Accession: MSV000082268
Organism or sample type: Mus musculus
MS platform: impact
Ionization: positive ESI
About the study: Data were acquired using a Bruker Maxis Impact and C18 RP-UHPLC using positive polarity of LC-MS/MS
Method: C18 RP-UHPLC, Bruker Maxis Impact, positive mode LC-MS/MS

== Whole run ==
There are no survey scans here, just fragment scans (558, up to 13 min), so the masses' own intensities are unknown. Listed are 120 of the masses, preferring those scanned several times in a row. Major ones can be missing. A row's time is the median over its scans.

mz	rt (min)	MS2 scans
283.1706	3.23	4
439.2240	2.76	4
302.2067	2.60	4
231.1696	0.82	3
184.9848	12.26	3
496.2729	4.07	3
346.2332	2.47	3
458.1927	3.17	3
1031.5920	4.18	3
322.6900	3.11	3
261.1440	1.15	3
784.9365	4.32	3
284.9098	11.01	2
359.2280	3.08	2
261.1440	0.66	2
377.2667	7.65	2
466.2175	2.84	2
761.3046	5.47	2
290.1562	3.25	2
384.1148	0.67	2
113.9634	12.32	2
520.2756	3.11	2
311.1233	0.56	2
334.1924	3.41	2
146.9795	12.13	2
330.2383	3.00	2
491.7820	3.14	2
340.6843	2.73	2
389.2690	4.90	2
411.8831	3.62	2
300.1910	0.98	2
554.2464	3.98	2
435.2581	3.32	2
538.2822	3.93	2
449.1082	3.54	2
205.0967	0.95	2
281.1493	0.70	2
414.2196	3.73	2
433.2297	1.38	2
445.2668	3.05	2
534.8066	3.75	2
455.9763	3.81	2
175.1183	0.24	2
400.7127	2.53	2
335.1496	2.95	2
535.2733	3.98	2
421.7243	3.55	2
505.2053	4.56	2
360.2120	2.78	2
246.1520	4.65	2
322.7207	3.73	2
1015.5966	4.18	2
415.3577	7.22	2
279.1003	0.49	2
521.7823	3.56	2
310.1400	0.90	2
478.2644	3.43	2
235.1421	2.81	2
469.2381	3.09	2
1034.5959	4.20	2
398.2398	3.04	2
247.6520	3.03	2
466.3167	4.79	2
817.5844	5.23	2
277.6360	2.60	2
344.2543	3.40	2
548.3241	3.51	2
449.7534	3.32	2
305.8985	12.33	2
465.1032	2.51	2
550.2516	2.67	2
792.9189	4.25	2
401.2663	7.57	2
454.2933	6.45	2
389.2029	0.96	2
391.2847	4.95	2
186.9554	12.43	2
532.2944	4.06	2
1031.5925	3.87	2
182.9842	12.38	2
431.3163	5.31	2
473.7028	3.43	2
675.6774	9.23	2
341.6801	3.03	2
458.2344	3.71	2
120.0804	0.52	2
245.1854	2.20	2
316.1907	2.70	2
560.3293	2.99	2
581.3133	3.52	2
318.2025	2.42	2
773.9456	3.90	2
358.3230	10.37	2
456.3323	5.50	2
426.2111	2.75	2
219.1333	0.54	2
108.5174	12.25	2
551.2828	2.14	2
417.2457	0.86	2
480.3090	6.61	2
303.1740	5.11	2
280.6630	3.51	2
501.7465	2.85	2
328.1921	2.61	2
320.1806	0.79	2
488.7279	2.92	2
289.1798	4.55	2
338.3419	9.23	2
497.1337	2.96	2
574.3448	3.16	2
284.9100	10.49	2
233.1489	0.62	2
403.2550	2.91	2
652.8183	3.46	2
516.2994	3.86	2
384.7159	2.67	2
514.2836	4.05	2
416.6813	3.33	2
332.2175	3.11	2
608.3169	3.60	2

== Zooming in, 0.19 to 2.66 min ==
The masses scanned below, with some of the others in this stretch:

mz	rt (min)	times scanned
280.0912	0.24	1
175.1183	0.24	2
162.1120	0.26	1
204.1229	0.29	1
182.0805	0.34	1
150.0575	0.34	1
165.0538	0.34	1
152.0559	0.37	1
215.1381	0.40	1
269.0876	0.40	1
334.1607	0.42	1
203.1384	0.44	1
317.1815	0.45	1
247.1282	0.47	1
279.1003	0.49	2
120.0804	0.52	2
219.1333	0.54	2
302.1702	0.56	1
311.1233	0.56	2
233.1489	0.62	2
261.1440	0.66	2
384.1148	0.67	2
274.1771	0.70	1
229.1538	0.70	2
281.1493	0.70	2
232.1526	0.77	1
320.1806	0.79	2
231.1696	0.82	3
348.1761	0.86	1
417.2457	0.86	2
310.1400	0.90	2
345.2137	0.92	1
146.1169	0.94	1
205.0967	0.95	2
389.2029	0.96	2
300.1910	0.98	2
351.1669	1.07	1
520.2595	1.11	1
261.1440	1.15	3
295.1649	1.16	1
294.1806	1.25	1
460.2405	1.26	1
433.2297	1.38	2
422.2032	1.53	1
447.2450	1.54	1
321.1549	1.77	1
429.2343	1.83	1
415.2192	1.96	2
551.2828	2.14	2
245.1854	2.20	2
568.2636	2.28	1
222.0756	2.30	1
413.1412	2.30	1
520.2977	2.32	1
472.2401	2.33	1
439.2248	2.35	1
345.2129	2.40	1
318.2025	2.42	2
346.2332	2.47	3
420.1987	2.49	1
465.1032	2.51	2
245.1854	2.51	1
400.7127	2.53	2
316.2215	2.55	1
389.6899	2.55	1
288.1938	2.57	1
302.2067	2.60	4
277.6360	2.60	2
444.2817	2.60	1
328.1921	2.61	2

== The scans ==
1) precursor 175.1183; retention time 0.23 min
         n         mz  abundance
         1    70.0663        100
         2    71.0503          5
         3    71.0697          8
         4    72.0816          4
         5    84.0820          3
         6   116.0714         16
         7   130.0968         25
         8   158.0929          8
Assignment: Mass differences fit CH3NO to 130.0968. Low-mass fragments fit 130.0968 C5H12N3O+.

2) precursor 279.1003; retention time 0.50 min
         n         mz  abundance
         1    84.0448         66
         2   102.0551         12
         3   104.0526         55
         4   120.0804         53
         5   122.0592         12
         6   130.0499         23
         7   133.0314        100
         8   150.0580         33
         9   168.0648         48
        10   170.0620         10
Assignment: Likely gamma-Glutamylmethionine, CSCCC(NC(=O)CCC(N)C(=O)O)C(=O)O (C10H18N2O5S, [M+H]+). Likely class: Carboxylic acids and derivatives.
Annotated peaks:
  m/z 170.0620 C8H12NOS+ (C2H7NO4 lost)
  m/z 168.0648 C8H10NO3+
  m/z 150.0580 C5H12NO2S+ (piece *NC(CCSC)C(=O)O)
  m/z 133.0314 C5H9O2S+ (piece *C(CCSC)C(=O)O)
  m/z 130.0499 C5H8NO3+ (piece *C(=O)CCC(N)C(=O)O)
  m/z 122.0592 C7H8NO+
  m/z 104.0526 C4H10NS+ (C6H9NO5 lost)
  m/z 102.0551 C4H8NO2+ (piece *CCC(N)C(=O)O)
  m/z 84.0448 C4H6NO+ (C6H13NO4S lost)
Structure candidates for C10H18N2O5S [M+H]+, most likely first:
  gamma-Glutamylmethionine, CSCCC(NC(=O)CCC(N)C(=O)O)C(=O)O, p=0.78
  none of these, p=0.22

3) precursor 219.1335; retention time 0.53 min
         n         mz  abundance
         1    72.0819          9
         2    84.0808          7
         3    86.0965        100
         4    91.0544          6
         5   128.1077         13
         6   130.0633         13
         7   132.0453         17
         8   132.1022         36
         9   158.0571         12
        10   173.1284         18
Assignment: C9H19N2O4+; most likely C9H18N2O4 as [M+H]+. No structure assigned. Likely class: Carboxylic acids and derivatives.
Annotated peaks:
  m/z 173.1284 C8H17N2O2+ (CH2O2 lost)
  m/z 132.1022 C6H14NO2+ (C3H5NO2 lost)
  m/z 91.0544 C7H7+
  m/z 86.0965 C5H12N+ (C4H7NO4 lost)
  m/z 84.0808 C5H10N+ (C4H9NO4 lost)

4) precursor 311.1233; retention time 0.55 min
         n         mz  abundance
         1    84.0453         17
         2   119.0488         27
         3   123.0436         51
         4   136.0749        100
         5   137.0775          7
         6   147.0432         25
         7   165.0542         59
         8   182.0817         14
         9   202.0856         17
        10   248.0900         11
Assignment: Putatively Glutamyltyrosine (C14H18N2O6, [M+H]+): C(CC(=O)NC(Cc1ccc(O)cc1)C(=O)O)C(N)C(=O)O. (Organic acids and derivatives > Carboxylic acids and derivatives).
Annotated peaks:
  m/z 202.0856 C12H12NO2+ (C2H7NO4 lost)
  m/z 165.0542 C9H9O3+ (piece *C(Cc1ccc(O)cc1)C(=O)O)
  m/z 147.0432 C9H7O2+ (C5H12N2O4 lost)
  m/z 136.0749 C8H10NO+ tyrosine immonium
  m/z 123.0436 C7H7O2+ (C7H12N2O4 lost)
  m/z 119.0488 C8H7O+ (C6H12N2O5 lost)

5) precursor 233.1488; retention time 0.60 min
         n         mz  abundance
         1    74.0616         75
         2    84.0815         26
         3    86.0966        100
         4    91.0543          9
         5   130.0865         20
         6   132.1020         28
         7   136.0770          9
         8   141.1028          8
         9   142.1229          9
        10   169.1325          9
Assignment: C10H21N2O4+; most likely C10H20N2O4 as [M+H]+. No structure assigned. Likely class: Carboxylic acids and derivatives.
Annotated peaks:
  m/z 169.1325 C9H17N2O+ (CH2O2 + H2O lost)
  m/z 142.1229 C8H16NO+ (C2H5NO3 lost)
  m/z 141.1028 C7H13N2O+ (C3H8O3 lost)
  m/z 132.1020 C6H14NO2+ (C4H7NO2 lost)
  m/z 130.0865 C6H12NO2+ (C4H9NO2 lost)
  m/z 91.0543 C7H7+
  m/z 86.0966 C5H12N+ (C5H9NO4 lost)
  m/z 84.0815 C5H10N+ (C5H11NO4 lost)
Structure candidates for C10H20N2O4 [M+H]+, most likely first:
  Thr-Ile, CCC(C)C(NC(=O)C(N)C(C)O)C(=O)O, p=0.18
  Threonylleucine, CC(C)CC(NC(=O)C(N)C(C)O)C(=O)O, p=0.06
  none of these, p=0.76

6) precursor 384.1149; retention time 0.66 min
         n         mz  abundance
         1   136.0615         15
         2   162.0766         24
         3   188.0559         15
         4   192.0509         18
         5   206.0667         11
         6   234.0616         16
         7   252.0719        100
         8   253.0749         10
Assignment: C14H17N5O8, seen as [M+H]+. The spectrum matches S-N6-succinyladenosine, O=C(O)CC(Nc1ncnc2c1ncn2C1OC(CO)C(O)C1O)C(=O)O (MSI level 2). Belongs to Nucleosides, nucleotides, and analogues > Purine nucleosides.
Annotated peaks:
  m/z 252.0719 C9H10N5O4+ (piece *n1cnc2c(NC(CC(=O)O)C(=O)O)ncnc21)
  m/z 234.0616 C9H8N5O3+ (C5H10O5 lost)
  m/z 206.0667 C8H8N5O2+ (C6H10O6 lost)
  m/z 192.0509 C7H6N5O2+ (C7H12O6 lost)
  m/z 188.0559 C8H6N5O+ (C6H12O7 lost)
  m/z 136.0615 C5H6N5+ protonated adenine

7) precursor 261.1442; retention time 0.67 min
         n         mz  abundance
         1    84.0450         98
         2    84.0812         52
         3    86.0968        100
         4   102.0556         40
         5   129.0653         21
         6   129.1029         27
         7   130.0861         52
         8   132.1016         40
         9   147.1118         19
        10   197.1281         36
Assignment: C11H21N2O5+; most likely C11H20N2O5 as [M+H]+. No structure assigned. Likely class: Carboxylic acids and derivatives.
Annotated peaks:
  m/z 197.1281 C10H17N2O2+ (CH2O2 + H2O lost)
  m/z 132.1016 C6H14NO2+ (C5H7NO3 lost)
  m/z 130.0861 C6H12NO2+ (C5H9NO3 lost)
  m/z 129.0653 C5H9N2O2+ (C6H12O3 lost)
  m/z 102.0556 C4H8NO2+ (C7H13NO3 lost)
  m/z 86.0968 C5H12N+ (C6H9NO5 lost)
  m/z 84.0812 C5H10N+ (C6H11NO5 lost)
  m/z 84.0450 C4H6NO+ (C7H15NO4 lost)
Structure candidates for C11H20N2O5 [M+H]+, most likely first:
  Glu-Leu, CC(C)CC(NC(=O)C(N)CCC(=O)O)C(=O)O, p=0.50
  glutamylisoleucine, CCC(C)C(NC(=O)C(N)CCC(=O)O)C(=O)O, p=0.04
  none of these, p=0.46

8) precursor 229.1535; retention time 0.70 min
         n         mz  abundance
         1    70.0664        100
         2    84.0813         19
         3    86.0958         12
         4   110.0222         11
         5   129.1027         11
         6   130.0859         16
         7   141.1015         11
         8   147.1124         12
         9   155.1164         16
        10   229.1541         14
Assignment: Low-mass fragments fit 141.1015 C7H13N2O+, 130.0859 C6H12NO2+, 86.0958 C5H12N+.

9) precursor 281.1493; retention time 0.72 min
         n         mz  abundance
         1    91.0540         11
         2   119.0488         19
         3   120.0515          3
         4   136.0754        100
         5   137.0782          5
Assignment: [M+H]+ of C14H20N2O4. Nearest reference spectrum Tyrosyl-Valine, C(c1ccc(O)cc1)C(N)C(=O)NC(C(=O)O)C(C)C; the fit is partial, so an isomer is as likely. Belongs to Organic acids and derivatives > Carboxylic acids and derivatives.
Annotated peaks:
  m/z 136.0754 C8H10NO+ (C6H11NO3 lost)
  m/z 119.0488 C8H7O+ (C6H14N2O3 lost)
  m/z 91.0540 C7H7+ (C7H14N2O4 lost)

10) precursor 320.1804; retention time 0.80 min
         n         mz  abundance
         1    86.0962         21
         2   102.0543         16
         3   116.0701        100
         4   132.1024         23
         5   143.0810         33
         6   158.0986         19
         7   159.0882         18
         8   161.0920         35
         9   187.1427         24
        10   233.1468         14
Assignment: C13H26N3O6+; most likely C13H25N3O6 as [M+H]+. No structure assigned.
Annotated peaks:
  m/z 187.1427 C9H19N2O2+ (C4H7NO4 lost)
  m/z 161.0920 C6H13N2O3+ (C7H13NO3 lost)
  m/z 143.0810 C6H11N2O2+ (C7H15NO4 lost)
  m/z 132.1024 C6H14NO2+ (C7H12N2O4 lost)
  m/z 116.0701 C5H10NO2+
  m/z 102.0543 C4H8NO2+
  m/z 86.0962 C5H12N+
Structure candidates for C13H25N3O6 [M+H]+, most likely first:
  Ser-Thr-Ile, CCC(C)C(NC(=O)C(NC(=O)C(N)CO)C(C)O)C(=O)O, p=0.14
  Ser-Thr-Leu, CC(C)CC(NC(=O)C(NC(=O)C(N)CO)C(C)O)C(=O)O, p=0.10
  none of these, p=0.76

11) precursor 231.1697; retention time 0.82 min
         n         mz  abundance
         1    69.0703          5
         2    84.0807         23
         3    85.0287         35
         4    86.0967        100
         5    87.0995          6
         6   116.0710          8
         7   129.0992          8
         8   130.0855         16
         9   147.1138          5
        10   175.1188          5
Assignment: Tentatively ValylIsoleucine, CCC(C)C(NC(=O)C(N)C(C)C)C(=O)O or a related isomer (C11H22N2O3, [M+H]+). Likely class: Carboxylic acids and derivatives.
Annotated peaks:
  m/z 130.0855 C6H12NO2+ (C5H11NO lost)
  m/z 116.0710 C5H10NO2+ (C6H13NO lost)
  m/z 86.0967 C5H12N+ (C6H11NO3 lost)
  m/z 85.0287 C4H5O2+ (C7H18N2O lost)
  m/z 84.0807 C5H10N+ (C6H13NO3 lost)
  m/z 69.0703 C5H9+ (C6H14N2O3 lost)

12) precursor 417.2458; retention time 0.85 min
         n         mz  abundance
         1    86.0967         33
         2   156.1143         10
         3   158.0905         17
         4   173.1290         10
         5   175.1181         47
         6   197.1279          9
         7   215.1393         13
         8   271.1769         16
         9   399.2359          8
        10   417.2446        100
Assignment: C17H33N6O6+; most likely C17H32N6O6 as [M+H]+. No structure assigned. Likely class: Polypeptides.
Annotated peaks:
  m/z 417.2446 C17H33N6O6+ (precursor)
  m/z 215.1393 C10H19N2O3+
  m/z 197.1279 C10H17N2O2+
  m/z 175.1181 C6H15N4O2+
  m/z 86.0967 C5H12N+

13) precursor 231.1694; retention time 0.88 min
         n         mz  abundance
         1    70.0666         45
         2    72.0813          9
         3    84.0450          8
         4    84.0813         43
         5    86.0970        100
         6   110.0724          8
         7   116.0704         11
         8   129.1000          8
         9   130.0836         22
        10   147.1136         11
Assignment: Tentatively ValylIsoleucine, CCC(C)C(NC(=O)C(N)C(C)C)C(=O)O or a related isomer (C11H22N2O3, [M+H]+). Likely class: Carboxylic acids and derivatives. This scan alone may not settle the call.
Annotated peaks:
  m/z 116.0704 C5H10NO2+ (C6H13NO lost)
  m/z 86.0970 C5H12N+ (C6H11NO3 lost)
  m/z 84.0813 C5H10N+ (C6H13NO3 lost)
  m/z 84.0450 C4H6NO+ (C7H17NO2 lost)
  m/z 72.0813 C4H10N+ (C7H13NO3 lost)

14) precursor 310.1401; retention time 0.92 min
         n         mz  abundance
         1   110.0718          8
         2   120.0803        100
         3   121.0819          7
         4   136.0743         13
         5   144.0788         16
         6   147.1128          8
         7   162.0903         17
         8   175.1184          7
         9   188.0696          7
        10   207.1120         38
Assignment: Likely Ser-Phe-Gly, NC(CO)C(=O)NC(Cc1ccccc1)C(=O)NCC(=O)O or a close isomer (C14H19N3O5, [M+H]+). Likely class: Polypeptides.
Annotated peaks:
  m/z 207.1120 C11H15N2O2+ (C3H5NO3 lost)
  m/z 188.0696 C11H10NO2+ (C3H10N2O3 lost)
  m/z 162.0903 C10H12NO+ (C4H8N2O4 lost)
  m/z 110.0718 C5H8N3+

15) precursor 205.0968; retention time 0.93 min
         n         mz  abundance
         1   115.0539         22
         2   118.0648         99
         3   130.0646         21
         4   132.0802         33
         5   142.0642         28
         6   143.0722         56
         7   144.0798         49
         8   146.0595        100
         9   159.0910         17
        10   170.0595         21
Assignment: Tryptophan, C11H12N2O2, [M+H]+, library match (level 2). SMILES NC(Cc1c[nH]c2ccccc12)C(=O)O. Belongs to Organoheterocyclic compounds > Indoles and derivatives.
Annotated peaks:
  m/z 170.0595 C11H8NO+ (H2O + NH3 lost)
  m/z 159.0910 C10H11N2+ tryptophan immonium
  m/z 146.0595 C9H8NO+ (C2H5NO lost)
  m/z 144.0798 C10H10N+ (CH3NO2 lost)
  m/z 143.0722 C10H9N+•
  m/z 142.0642 C10H8N+ (CH5NO2 lost)
  m/z 132.0802 C9H10N+ (piece *Cc1c[nH]c2ccccc12)
  m/z 130.0646 C9H8N+ indolylmethyl (quinolinium)
  m/z 118.0648 C8H8N+ (piece *c1c[nH]c2ccccc12)
  m/z 115.0539 C9H7+ (C2H6N2O2 lost)

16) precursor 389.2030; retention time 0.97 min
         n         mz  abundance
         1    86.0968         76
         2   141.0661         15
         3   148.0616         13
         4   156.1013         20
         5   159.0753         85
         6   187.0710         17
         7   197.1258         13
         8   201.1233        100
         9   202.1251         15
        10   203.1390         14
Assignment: C16H29N4O7+; most likely C16H28N4O7 as [M+H]+. No structure assigned. This scan alone may not settle the call.
Annotated peaks:
  m/z 203.1390 C9H19N2O3+ (C7H10N2O4 lost)
  m/z 201.1233 C9H17N2O3+ (C7H12N2O4 lost)
  m/z 187.0710 C7H11N2O4+
  m/z 159.0753 C6H11N2O3+
  m/z 156.1013 C8H14NO2+
  m/z 141.0661 C6H9N2O2+
  m/z 86.0968 C5H12N+
Structure candidates for C16H28N4O7 [M+H]+, most likely first:
  CC(C)CC(NC(=O)C(N)CC(=O)O)C(=O)NC(C)C(=O)NC(C)C(=O)O (in silico), p=0.09
  CCC(C)C(NC(=O)C(N)CC(=O)O)C(=O)NC(C)C(=O)NC(C)C(=O)O (in silico), p=0.04
  none of these, p=0.87

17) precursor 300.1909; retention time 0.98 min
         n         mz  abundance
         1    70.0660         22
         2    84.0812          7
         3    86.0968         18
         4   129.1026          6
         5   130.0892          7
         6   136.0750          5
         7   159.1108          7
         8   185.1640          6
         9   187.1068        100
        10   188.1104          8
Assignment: C14H26N3O4+; most likely C14H25N3O4 as [M+H]+. No structure assigned.
Annotated peaks:
  m/z 187.1068 C8H15N2O3+ (C6H11NO lost)
  m/z 185.1640 C10H21N2O+ (C4H5NO3 lost)
  m/z 136.0750 C8H10NO+ (C6H16N2O3 lost)
  m/z 86.0968 C5H12N+
  m/z 84.0812 C5H10N+
Structure candidates for C14H25N3O4 [M+H]+, most likely first:
  Ile-Pro-Ala, CCC(C)C(N)C(=O)N1CCCC1C(=O)NC(C)C(=O)O, p=0.16
  Leu-Pro-Ala, CC(C)CC(N)C(=O)N1CCCC1C(=O)NC(C)C(=O)O, p=0.11
  none of these, p=0.73

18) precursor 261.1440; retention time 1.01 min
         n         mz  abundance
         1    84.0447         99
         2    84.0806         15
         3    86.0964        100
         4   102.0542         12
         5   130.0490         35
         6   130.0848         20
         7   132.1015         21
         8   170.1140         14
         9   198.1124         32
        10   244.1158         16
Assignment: Likely gamma-Glutamylleucine, CC(C)CC(NC(=O)CCC(N)C(=O)O)C(=O)O or a close isomer (C11H20N2O5, [M+H]+). Likely class: Carboxylic acids and derivatives.
Annotated peaks:
  m/z 198.1124 C10H16NO3+ (CH5NO2 lost)
  m/z 132.1015 C6H14NO2+ (C5H7NO3 lost)
  m/z 130.0490 C5H8NO3+ (C6H13NO2 lost)
  m/z 102.0542 C4H8NO2+ (C7H13NO3 lost)
  m/z 86.0964 C5H12N+ (C6H9NO5 lost)
  m/z 84.0806 C5H10N+ (C6H11NO5 lost)
  m/z 84.0447 C4H6NO+ (C7H15NO4 lost)
Structure candidates for C11H20N2O5 [M+H]+, most likely first:
  gamma-Glutamylleucine, CC(C)CC(NC(=O)CCC(N)C(=O)O)C(=O)O, p=0.46
  gamma-Glu-Ile, CCC(C)C(NC(=O)CCC(N)C(=O)O)C(=O)O, p=0.05
  CC(C)CC(NC(CCC(N)=O)C(=O)O)C(=O)O, p=0.04
  Glu-Leu, CC(C)CC(NC(=O)C(N)CCC(=O)O)C(=O)O, p=0.03
  none of these, p=0.42

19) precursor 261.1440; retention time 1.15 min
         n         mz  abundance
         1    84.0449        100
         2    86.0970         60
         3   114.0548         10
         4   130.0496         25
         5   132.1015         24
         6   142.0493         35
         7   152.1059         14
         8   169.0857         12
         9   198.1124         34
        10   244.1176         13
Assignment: [M+H]+ of C11H20N2O5: gamma-Glutamylleucine, CC(C)CC(NC(=O)CCC(N)C(=O)O)C(=O)O, or an isomer much like it. Likely class: Carboxylic acids and derivatives.
Annotated peaks:
  m/z 244.1176 C11H18NO5+ (NH3 lost)
  m/z 198.1124 C10H16NO3+ (CH5NO2 lost)
  m/z 169.0857 C9H13O3+ (C2H8N2O2 lost)
  m/z 152.1059 C9H14NO+ (C2H7NO4 lost)
  m/z 142.0493 C6H8NO3+ (C5H13NO2 lost)
  m/z 132.1015 C6H14NO2+ (C5H7NO3 lost)
  m/z 130.0496 C5H8NO3+ (C6H13NO2 lost)
  m/z 114.0548 C5H8NO2+ (C6H13NO3 lost)
  m/z 86.0970 C5H12N+ (C6H9NO5 lost)
  m/z 84.0449 C4H6NO+ (C7H15NO4 lost)
Structure candidates for C11H20N2O5 [M+H]+, most likely first:
  gamma-Glutamylleucine, CC(C)CC(NC(=O)CCC(N)C(=O)O)C(=O)O, p=0.48
  gamma-Glu-Ile, CCC(C)C(NC(=O)CCC(N)C(=O)O)C(=O)O, p=0.05
  CC(C)CC(NC(CCC(N)=O)C(=O)O)C(=O)O, p=0.04
  Glu-Leu, CC(C)CC(NC(=O)C(N)CCC(=O)O)C(=O)O, p=0.03
  none of these, p=0.40

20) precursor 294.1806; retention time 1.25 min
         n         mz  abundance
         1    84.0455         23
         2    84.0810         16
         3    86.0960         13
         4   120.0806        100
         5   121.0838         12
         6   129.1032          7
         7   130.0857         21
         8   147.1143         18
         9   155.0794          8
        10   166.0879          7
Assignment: Likely phenylalanyllysine, NCCCCC(NC(=O)C(N)Cc1ccccc1)C(=O)O or a close isomer (C15H23N3O3, [M+H]+). Likely class: Carboxylic acids and derivatives.
Annotated peaks:
  m/z 130.0857 C6H12NO2+ (C9H12N2O lost)
  m/z 86.0960 C5H12N+
  m/z 84.0810 C5H10N+

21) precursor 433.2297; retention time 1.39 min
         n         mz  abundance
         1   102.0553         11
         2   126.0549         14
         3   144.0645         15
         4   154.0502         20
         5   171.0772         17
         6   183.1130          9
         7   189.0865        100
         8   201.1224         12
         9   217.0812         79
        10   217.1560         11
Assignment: C18H33N4O8+; most likely C18H32N4O8 as [M+H]+. No structure assigned.
Annotated peaks:
  m/z 217.1560 C13H19N3+•
  m/z 217.0812 C8H13N2O5+
  m/z 201.1224 C9H17N2O3+
  m/z 189.0865 C7H13N2O4+
  m/z 183.1130 C9H15N2O2+
  m/z 154.0502 C7H8NO3+
  m/z 144.0645 C6H10NO3+
  m/z 126.0549 C6H8NO2+
  m/z 102.0553 C4H8NO2+
Structure candidates for C18H32N4O8 [M+H]+, most likely first:
  CC(C)C(NC(=O)C(NC(=O)C(CCC(=O)O)NC(=O)C(N)CO)C(C)C)C(=O)O (in silico), p=0.18
  none of these, p=0.82

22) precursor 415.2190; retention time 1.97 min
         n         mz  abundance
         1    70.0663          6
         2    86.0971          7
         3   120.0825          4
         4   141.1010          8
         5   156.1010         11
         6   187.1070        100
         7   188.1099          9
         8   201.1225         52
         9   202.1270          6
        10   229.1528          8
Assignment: C18H31N4O7+; most likely C18H30N4O7 as [M+H]+. No structure assigned. Likely class: Polypeptides.
Annotated peaks:
  m/z 201.1225 C9H17N2O3+
  m/z 187.1070 C8H15N2O3+
  m/z 156.1010 C8H14NO2+
  m/z 141.1010 C7H13N2O+
  m/z 86.0971 C5H12N+
Structure candidates for C18H30N4O7 [M+H]+, most likely first:
  CCC(C)C(NC(=O)C(N)CC(=O)O)C(=O)N1CCCC1C(=O)NC(C)C(=O)O (in silico), p=0.08
  CC(C)CC(NC(=O)C(N)CC(=O)O)C(=O)N1CCCC1C(=O)NC(C)C(=O)O (in silico), p=0.04
  none of these, p=0.88

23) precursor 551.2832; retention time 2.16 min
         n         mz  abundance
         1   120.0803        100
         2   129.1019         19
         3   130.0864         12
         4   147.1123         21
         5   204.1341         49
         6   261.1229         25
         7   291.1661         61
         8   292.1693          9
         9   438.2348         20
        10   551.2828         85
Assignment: C25H39N6O8+; most likely C25H38N6O8 as [M+H]+. No structure assigned. Likely class: Polypeptides.
Annotated peaks:
  m/z 551.2828 C25H39N6O8+ (precursor)
  m/z 291.1661 C11H23N4O5+
  m/z 261.1229 C14H17N2O3+
  m/z 204.1341 C8H18N3O3+
  m/z 130.0864 C6H12NO2+
Structure candidates for C25H38N6O8 [M+H]+, most likely first:
  CC(=O)NC(C)C(=O)NC(Cc1ccccc1)C(=O)NC(CO)C(=O)NCC(=O)NC(CCCCN)C(=O)O (in silico), p=0.23
  none of these, p=0.77

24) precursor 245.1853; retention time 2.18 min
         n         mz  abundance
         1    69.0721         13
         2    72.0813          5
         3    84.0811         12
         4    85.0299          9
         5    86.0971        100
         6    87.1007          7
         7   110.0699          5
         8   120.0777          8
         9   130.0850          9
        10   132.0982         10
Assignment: Tentative composition C12H25N2O3+. This scan alone may not settle the call.
Annotated peaks:
  m/z 130.0850 C6H12NO2+ (C6H13NO lost)
  m/z 86.0971 C5H12N+ (C7H13NO3 lost)
  m/z 84.0811 C5H10N+ (C7H15NO3 lost)
  m/z 72.0813 C4H10N+ (C8H15NO3 lost)

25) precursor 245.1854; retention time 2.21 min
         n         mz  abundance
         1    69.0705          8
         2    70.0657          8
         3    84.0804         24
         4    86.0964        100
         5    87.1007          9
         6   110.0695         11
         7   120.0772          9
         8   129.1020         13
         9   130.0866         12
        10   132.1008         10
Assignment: Likely H-Ile-Leu-OH, CCC(C)C(N)C(=O)NC(CC(C)C)C(=O)O or a close isomer (C12H24N2O3, [M+H]+). Likely class: Carboxylic acids and derivatives.
Annotated peaks:
  m/z 132.1008 C6H14NO2+ (C6H11NO lost)
  m/z 130.0866 C6H12NO2+ (C6H13NO lost)
  m/z 86.0964 C5H12N+ (C7H13NO3 lost)
  m/z 84.0804 C5H10N+ (C7H15NO3 lost)
  m/z 70.0657 C4H8N+ (C8H17NO3 lost)
  m/z 69.0705 C5H9+ (C7H16N2O3 lost)

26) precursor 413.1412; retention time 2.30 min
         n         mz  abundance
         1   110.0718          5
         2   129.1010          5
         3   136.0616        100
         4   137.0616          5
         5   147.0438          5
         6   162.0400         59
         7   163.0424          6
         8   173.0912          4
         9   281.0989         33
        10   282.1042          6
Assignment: Likely N6-Threonylcarbamoyladenosine, CC(O)C(NC(=O)Nc1ncnc2c1ncn2C1OC(CO)C(O)C1O)C(=O)O (C15H20N6O8, [M+H]+). Likely class: Purine nucleosides.
Annotated peaks:
  m/z 281.0989 C10H13N6O4+ (piece *n1cnc2c(NC(=O)NC(C(=O)O)C(C)O)ncnc21)
  m/z 173.0912 C7H13N2O3+
  m/z 147.0438 C9H7O2+
  m/z 136.0616 C5H6N5+ protonated adenine
  m/z 110.0718 C5H8N3+
Structure candidates for C15H20N6O8 [M+H]+, most likely first:
  N6-Threonylcarbamoyladenosine, CC(O)C(NC(=O)Nc1ncnc2c1ncn2C1OC(CO)C(O)C1O)C(=O)O, p=0.73
  none of these, p=0.27

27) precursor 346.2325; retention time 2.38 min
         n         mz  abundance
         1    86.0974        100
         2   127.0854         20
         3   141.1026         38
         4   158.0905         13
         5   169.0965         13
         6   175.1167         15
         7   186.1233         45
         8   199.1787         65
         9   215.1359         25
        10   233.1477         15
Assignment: Ion formula C16H32N3O5+; adduct and structure open. This scan alone may not settle the call.

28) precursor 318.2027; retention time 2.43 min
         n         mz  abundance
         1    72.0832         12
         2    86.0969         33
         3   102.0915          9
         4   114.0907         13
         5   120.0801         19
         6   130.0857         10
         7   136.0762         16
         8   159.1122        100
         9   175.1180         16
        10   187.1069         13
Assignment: C14H28N3O5+; most likely C14H27N3O5 as [M+H]+. No structure assigned. Likely class: Carboxylic acids and derivatives.
Annotated peaks:
  m/z 187.1069 C8H15N2O3+ (C6H13NO2 lost)
  m/z 159.1122 C7H15N2O2+ (C7H13NO3 lost)
  m/z 136.0762 C8H10NO+
  m/z 130.0857 C6H12NO2+ (C8H16N2O3 lost)
  m/z 114.0907 C6H12NO+
  m/z 102.0915 C5H12NO+
  m/z 86.0969 C5H12N+
Structure candidates for C14H27N3O5 [M+H]+, most likely first:
  Ser-Val-Leu, CC(C)CC(NC(=O)C(NC(=O)C(N)CO)C(C)C)C(=O)O, p=0.13
  Ser-Val-Ile, CCC(C)C(NC(=O)C(NC(=O)C(N)CO)C(C)C)C(=O)O, p=0.07
  none of these, p=0.80

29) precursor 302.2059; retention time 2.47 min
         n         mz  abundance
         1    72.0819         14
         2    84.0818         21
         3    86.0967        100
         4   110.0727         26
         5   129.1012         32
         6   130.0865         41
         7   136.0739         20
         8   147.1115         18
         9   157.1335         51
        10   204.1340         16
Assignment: Low-mass fragments fit 157.1335 C8H17N2O+, 130.0865 C6H12NO2+, 86.0967 C5H12N+. Commonly read as 86.0967 (leucine or isoleucine immonium), though other structures fit.

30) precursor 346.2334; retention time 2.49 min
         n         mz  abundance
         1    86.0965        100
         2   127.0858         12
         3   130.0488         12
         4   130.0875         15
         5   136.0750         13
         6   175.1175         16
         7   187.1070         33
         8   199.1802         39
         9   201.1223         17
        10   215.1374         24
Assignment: C16H32N3O5+; most likely C16H31N3O5 as [M+H]+. No structure assigned. Likely class: Polypeptides. This scan alone may not settle the call.
Annotated peaks:
  m/z 201.1223 C9H17N2O3+ (C7H15NO2 lost)
  m/z 199.1802 C11H23N2O+ (C5H9NO4 lost)
  m/z 187.1070 C8H15N2O3+ (C8H17NO2 lost)
  m/z 136.0750 C8H10NO+
  m/z 130.0488 C5H8NO3+
  m/z 127.0858 C6H11N2O+
  m/z 86.0965 C5H12N+

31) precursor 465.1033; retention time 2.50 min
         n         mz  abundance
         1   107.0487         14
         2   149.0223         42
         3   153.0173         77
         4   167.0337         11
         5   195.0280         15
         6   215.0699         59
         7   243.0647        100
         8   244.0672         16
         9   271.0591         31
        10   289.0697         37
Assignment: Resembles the [M+H]+ spectrum of Hovetrichoside C (O=C1c2c(OC3OC(CO)C(O)C(O)C3O)cc(O)cc2OC1(O)Cc1ccc(O)cc1, m/z 451.1235); the precursor differs by +O -H2. 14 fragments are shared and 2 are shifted. Formula C21H20O12, [M+H]+. Most simply CH2 oxidized to a carbonyl, position undetermined. Treat the relationship as a lead only.
Annotated peaks:
  m/z 289.0697 C15H13O6+ (C6H8O6 lost)
  m/z 271.0591 C15H11O5+ (C6H10O7 lost)
  m/z 243.0647 C14H11O4+
  m/z 215.0699 C13H11O3+
  m/z 167.0337 C8H7O4+
  m/z 153.0173 C7H5O4+
  m/z 149.0223 C8H5O3+
  m/z 107.0487 C7H7O+

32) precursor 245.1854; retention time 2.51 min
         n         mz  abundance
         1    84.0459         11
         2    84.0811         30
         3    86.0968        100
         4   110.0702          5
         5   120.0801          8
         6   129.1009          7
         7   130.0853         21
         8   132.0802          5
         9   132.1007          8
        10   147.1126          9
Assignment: Likely H-Ile-Leu-OH, CCC(C)C(N)C(=O)NC(CC(C)C)C(=O)O or a close isomer (C12H24N2O3, [M+H]+). Likely class: Carboxylic acids and derivatives.
Annotated peaks:
  m/z 132.1007 C6H14NO2+ (C6H11NO lost)
  m/z 132.0802 C9H10N+
  m/z 130.0853 C6H12NO2+ (C6H13NO lost)
  m/z 86.0968 C5H12N+ (C7H13NO3 lost)
  m/z 84.0811 C5H10N+ (C7H15NO3 lost)

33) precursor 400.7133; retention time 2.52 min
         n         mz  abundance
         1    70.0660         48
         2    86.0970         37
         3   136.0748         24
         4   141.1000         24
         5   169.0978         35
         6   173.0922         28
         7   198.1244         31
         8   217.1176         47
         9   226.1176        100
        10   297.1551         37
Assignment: Low-mass fragments fit 173.0922 C7H13N2O3+.

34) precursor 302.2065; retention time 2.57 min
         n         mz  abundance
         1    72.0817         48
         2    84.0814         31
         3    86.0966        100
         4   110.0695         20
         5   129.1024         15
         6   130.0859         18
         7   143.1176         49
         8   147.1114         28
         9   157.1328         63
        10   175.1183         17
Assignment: C14H28N3O4+; most likely C14H27N3O4 as [M+H]+. No structure assigned.
Annotated peaks:
  m/z 157.1328 C8H17N2O+ (C6H11NO3 lost)
  m/z 143.1176 C7H15N2O+ (C7H13NO3 lost)
  m/z 130.0859 C6H12NO2+ (C8H16N2O2 lost)
  m/z 86.0966 C5H12N+
  m/z 84.0814 C5H10N+
Structure candidates for C14H27N3O4 [M+H]+, most likely first:
  Ala-Ile-Val, CCC(C)C(NC(=O)C(C)N)C(=O)NC(C(=O)O)C(C)C, p=0.08
  Ala-Val-Ile, CCC(C)C(NC(=O)C(NC(=O)C(C)N)C(C)C)C(=O)O, p=0.07
  none of these, p=0.85

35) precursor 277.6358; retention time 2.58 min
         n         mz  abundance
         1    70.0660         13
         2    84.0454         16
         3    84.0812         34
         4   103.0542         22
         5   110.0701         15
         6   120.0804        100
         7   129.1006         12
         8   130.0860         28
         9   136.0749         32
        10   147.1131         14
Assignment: No confident match or formula.

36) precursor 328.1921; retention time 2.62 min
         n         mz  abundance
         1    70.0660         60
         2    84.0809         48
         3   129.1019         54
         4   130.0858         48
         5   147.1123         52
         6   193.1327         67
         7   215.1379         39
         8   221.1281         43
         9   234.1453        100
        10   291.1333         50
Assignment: Tentative composition C20H26NO3+. This spectrum alone may not be enough to confirm it. Some main peaks are unassigned, so the spectrum may be mixed.

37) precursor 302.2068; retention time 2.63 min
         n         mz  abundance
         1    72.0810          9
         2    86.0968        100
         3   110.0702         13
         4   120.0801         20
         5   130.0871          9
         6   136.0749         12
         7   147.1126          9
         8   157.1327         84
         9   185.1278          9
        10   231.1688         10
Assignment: C14H28N3O4+; most likely C14H27N3O4 as [M+H]+. No structure assigned.
Annotated peaks:
  m/z 231.1688 C11H23N2O3+ (C3H5NO lost)
  m/z 185.1278 C9H17N2O2+ (C5H11NO2 lost)
  m/z 157.1327 C8H17N2O+ (C6H11NO3 lost)
  m/z 136.0749 C8H10NO+
  m/z 110.0702 C5H8N3+ (C9H20O4 lost)
  m/z 86.0968 C5H12N+
  m/z 72.0810 C4H10N+
Structure candidates for C14H27N3O4 [M+H]+, most likely first:
  Ala-Ile-Val, CCC(C)C(NC(=O)C(C)N)C(=O)NC(C(=O)O)C(C)C, p=0.10
  Ala-Leu-Val, CC(C)CC(NC(=O)C(C)N)C(=O)NC(C(=O)O)C(C)C, p=0.05
  none of these, p=0.85

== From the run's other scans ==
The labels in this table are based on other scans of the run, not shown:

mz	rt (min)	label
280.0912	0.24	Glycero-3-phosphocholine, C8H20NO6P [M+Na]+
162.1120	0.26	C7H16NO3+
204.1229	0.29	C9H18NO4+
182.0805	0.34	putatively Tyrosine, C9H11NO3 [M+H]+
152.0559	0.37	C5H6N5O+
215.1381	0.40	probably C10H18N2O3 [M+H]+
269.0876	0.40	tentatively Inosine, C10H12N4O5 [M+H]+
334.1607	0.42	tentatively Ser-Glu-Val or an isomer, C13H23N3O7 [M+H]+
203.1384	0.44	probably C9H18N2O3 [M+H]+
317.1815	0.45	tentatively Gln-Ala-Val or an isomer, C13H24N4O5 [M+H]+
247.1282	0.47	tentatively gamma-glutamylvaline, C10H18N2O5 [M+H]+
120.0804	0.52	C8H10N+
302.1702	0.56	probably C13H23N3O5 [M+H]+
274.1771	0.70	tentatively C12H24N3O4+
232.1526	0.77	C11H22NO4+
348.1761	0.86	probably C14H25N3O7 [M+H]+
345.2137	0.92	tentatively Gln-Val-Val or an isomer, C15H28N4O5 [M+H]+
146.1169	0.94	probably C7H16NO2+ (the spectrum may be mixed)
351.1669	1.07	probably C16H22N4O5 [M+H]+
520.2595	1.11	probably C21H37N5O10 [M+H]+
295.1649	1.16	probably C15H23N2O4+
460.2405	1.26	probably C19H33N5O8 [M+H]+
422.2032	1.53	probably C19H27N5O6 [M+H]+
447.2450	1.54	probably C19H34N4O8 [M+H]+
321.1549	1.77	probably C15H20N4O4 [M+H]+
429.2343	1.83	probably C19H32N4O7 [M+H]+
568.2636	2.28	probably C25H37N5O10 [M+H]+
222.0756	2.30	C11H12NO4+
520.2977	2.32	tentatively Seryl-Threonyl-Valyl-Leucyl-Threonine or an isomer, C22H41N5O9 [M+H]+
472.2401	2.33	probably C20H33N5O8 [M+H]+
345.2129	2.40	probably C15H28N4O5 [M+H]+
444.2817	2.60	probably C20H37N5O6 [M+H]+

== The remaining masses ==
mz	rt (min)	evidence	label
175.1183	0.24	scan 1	unassigned
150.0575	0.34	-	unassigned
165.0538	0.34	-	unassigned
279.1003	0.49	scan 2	likely gamma-Glutamylmethionine, C10H18N2O5S [M+H]+
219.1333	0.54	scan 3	probably C9H18N2O4 [M+H]+
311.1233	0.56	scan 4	putatively Glutamyltyrosine, C14H18N2O6 [M+H]+
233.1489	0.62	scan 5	probably C10H20N2O4 [M+H]+
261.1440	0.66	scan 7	probably C11H20N2O5 [M+H]+
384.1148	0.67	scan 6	putatively S-N6-succinyladenosine, C14H17N5O8 [M+H]+
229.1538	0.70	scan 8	unassigned
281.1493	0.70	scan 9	tentatively Tyrosyl-Valine or an isomer, C14H20N2O4 [M+H]+
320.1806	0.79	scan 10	probably C13H25N3O6 [M+H]+
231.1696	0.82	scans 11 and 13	tentatively ValylIsoleucine or an isomer, C11H22N2O3 [M+H]+
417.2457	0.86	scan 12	probably C17H32N6O6 [M+H]+
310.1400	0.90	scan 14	likely Ser-Phe-Gly or an isomer, C14H19N3O5 [M+H]+
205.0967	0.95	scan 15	putatively Tryptophan, C11H12N2O2 [M+H]+
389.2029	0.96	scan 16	probably C16H28N4O7 [M+H]+
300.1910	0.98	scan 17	probably C14H25N3O4 [M+H]+
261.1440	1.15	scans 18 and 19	likely gamma-Glutamylleucine or an isomer, C11H20N2O5 [M+H]+
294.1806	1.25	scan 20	likely phenylalanyllysine or an isomer, C15H23N3O3 [M+H]+
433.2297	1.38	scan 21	probably C18H32N4O8 [M+H]+
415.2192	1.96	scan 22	probably C18H30N4O7 [M+H]+
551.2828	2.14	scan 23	probably C25H38N6O8 [M+H]+
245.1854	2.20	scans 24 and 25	likely H-Ile-Leu-OH or an isomer, C12H24N2O3 [M+H]+
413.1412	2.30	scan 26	likely N6-Threonylcarbamoyladenosine, C15H20N6O8 [M+H]+
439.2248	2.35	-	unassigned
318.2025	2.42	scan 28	probably C14H27N3O5 [M+H]+
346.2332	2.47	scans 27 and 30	probably C16H31N3O5 [M+H]+
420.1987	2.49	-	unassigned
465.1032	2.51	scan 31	probably C21H20O12 [M+H]+
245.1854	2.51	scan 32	likely H-Ile-Leu-OH or an isomer, C12H24N2O3 [M+H]+
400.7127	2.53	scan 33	unassigned
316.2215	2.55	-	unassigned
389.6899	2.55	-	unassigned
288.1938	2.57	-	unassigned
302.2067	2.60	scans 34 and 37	probably C14H27N3O4 [M+H]+
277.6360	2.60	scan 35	unassigned
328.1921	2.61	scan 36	tentatively C20H26NO3+ (the spectrum may be mixed)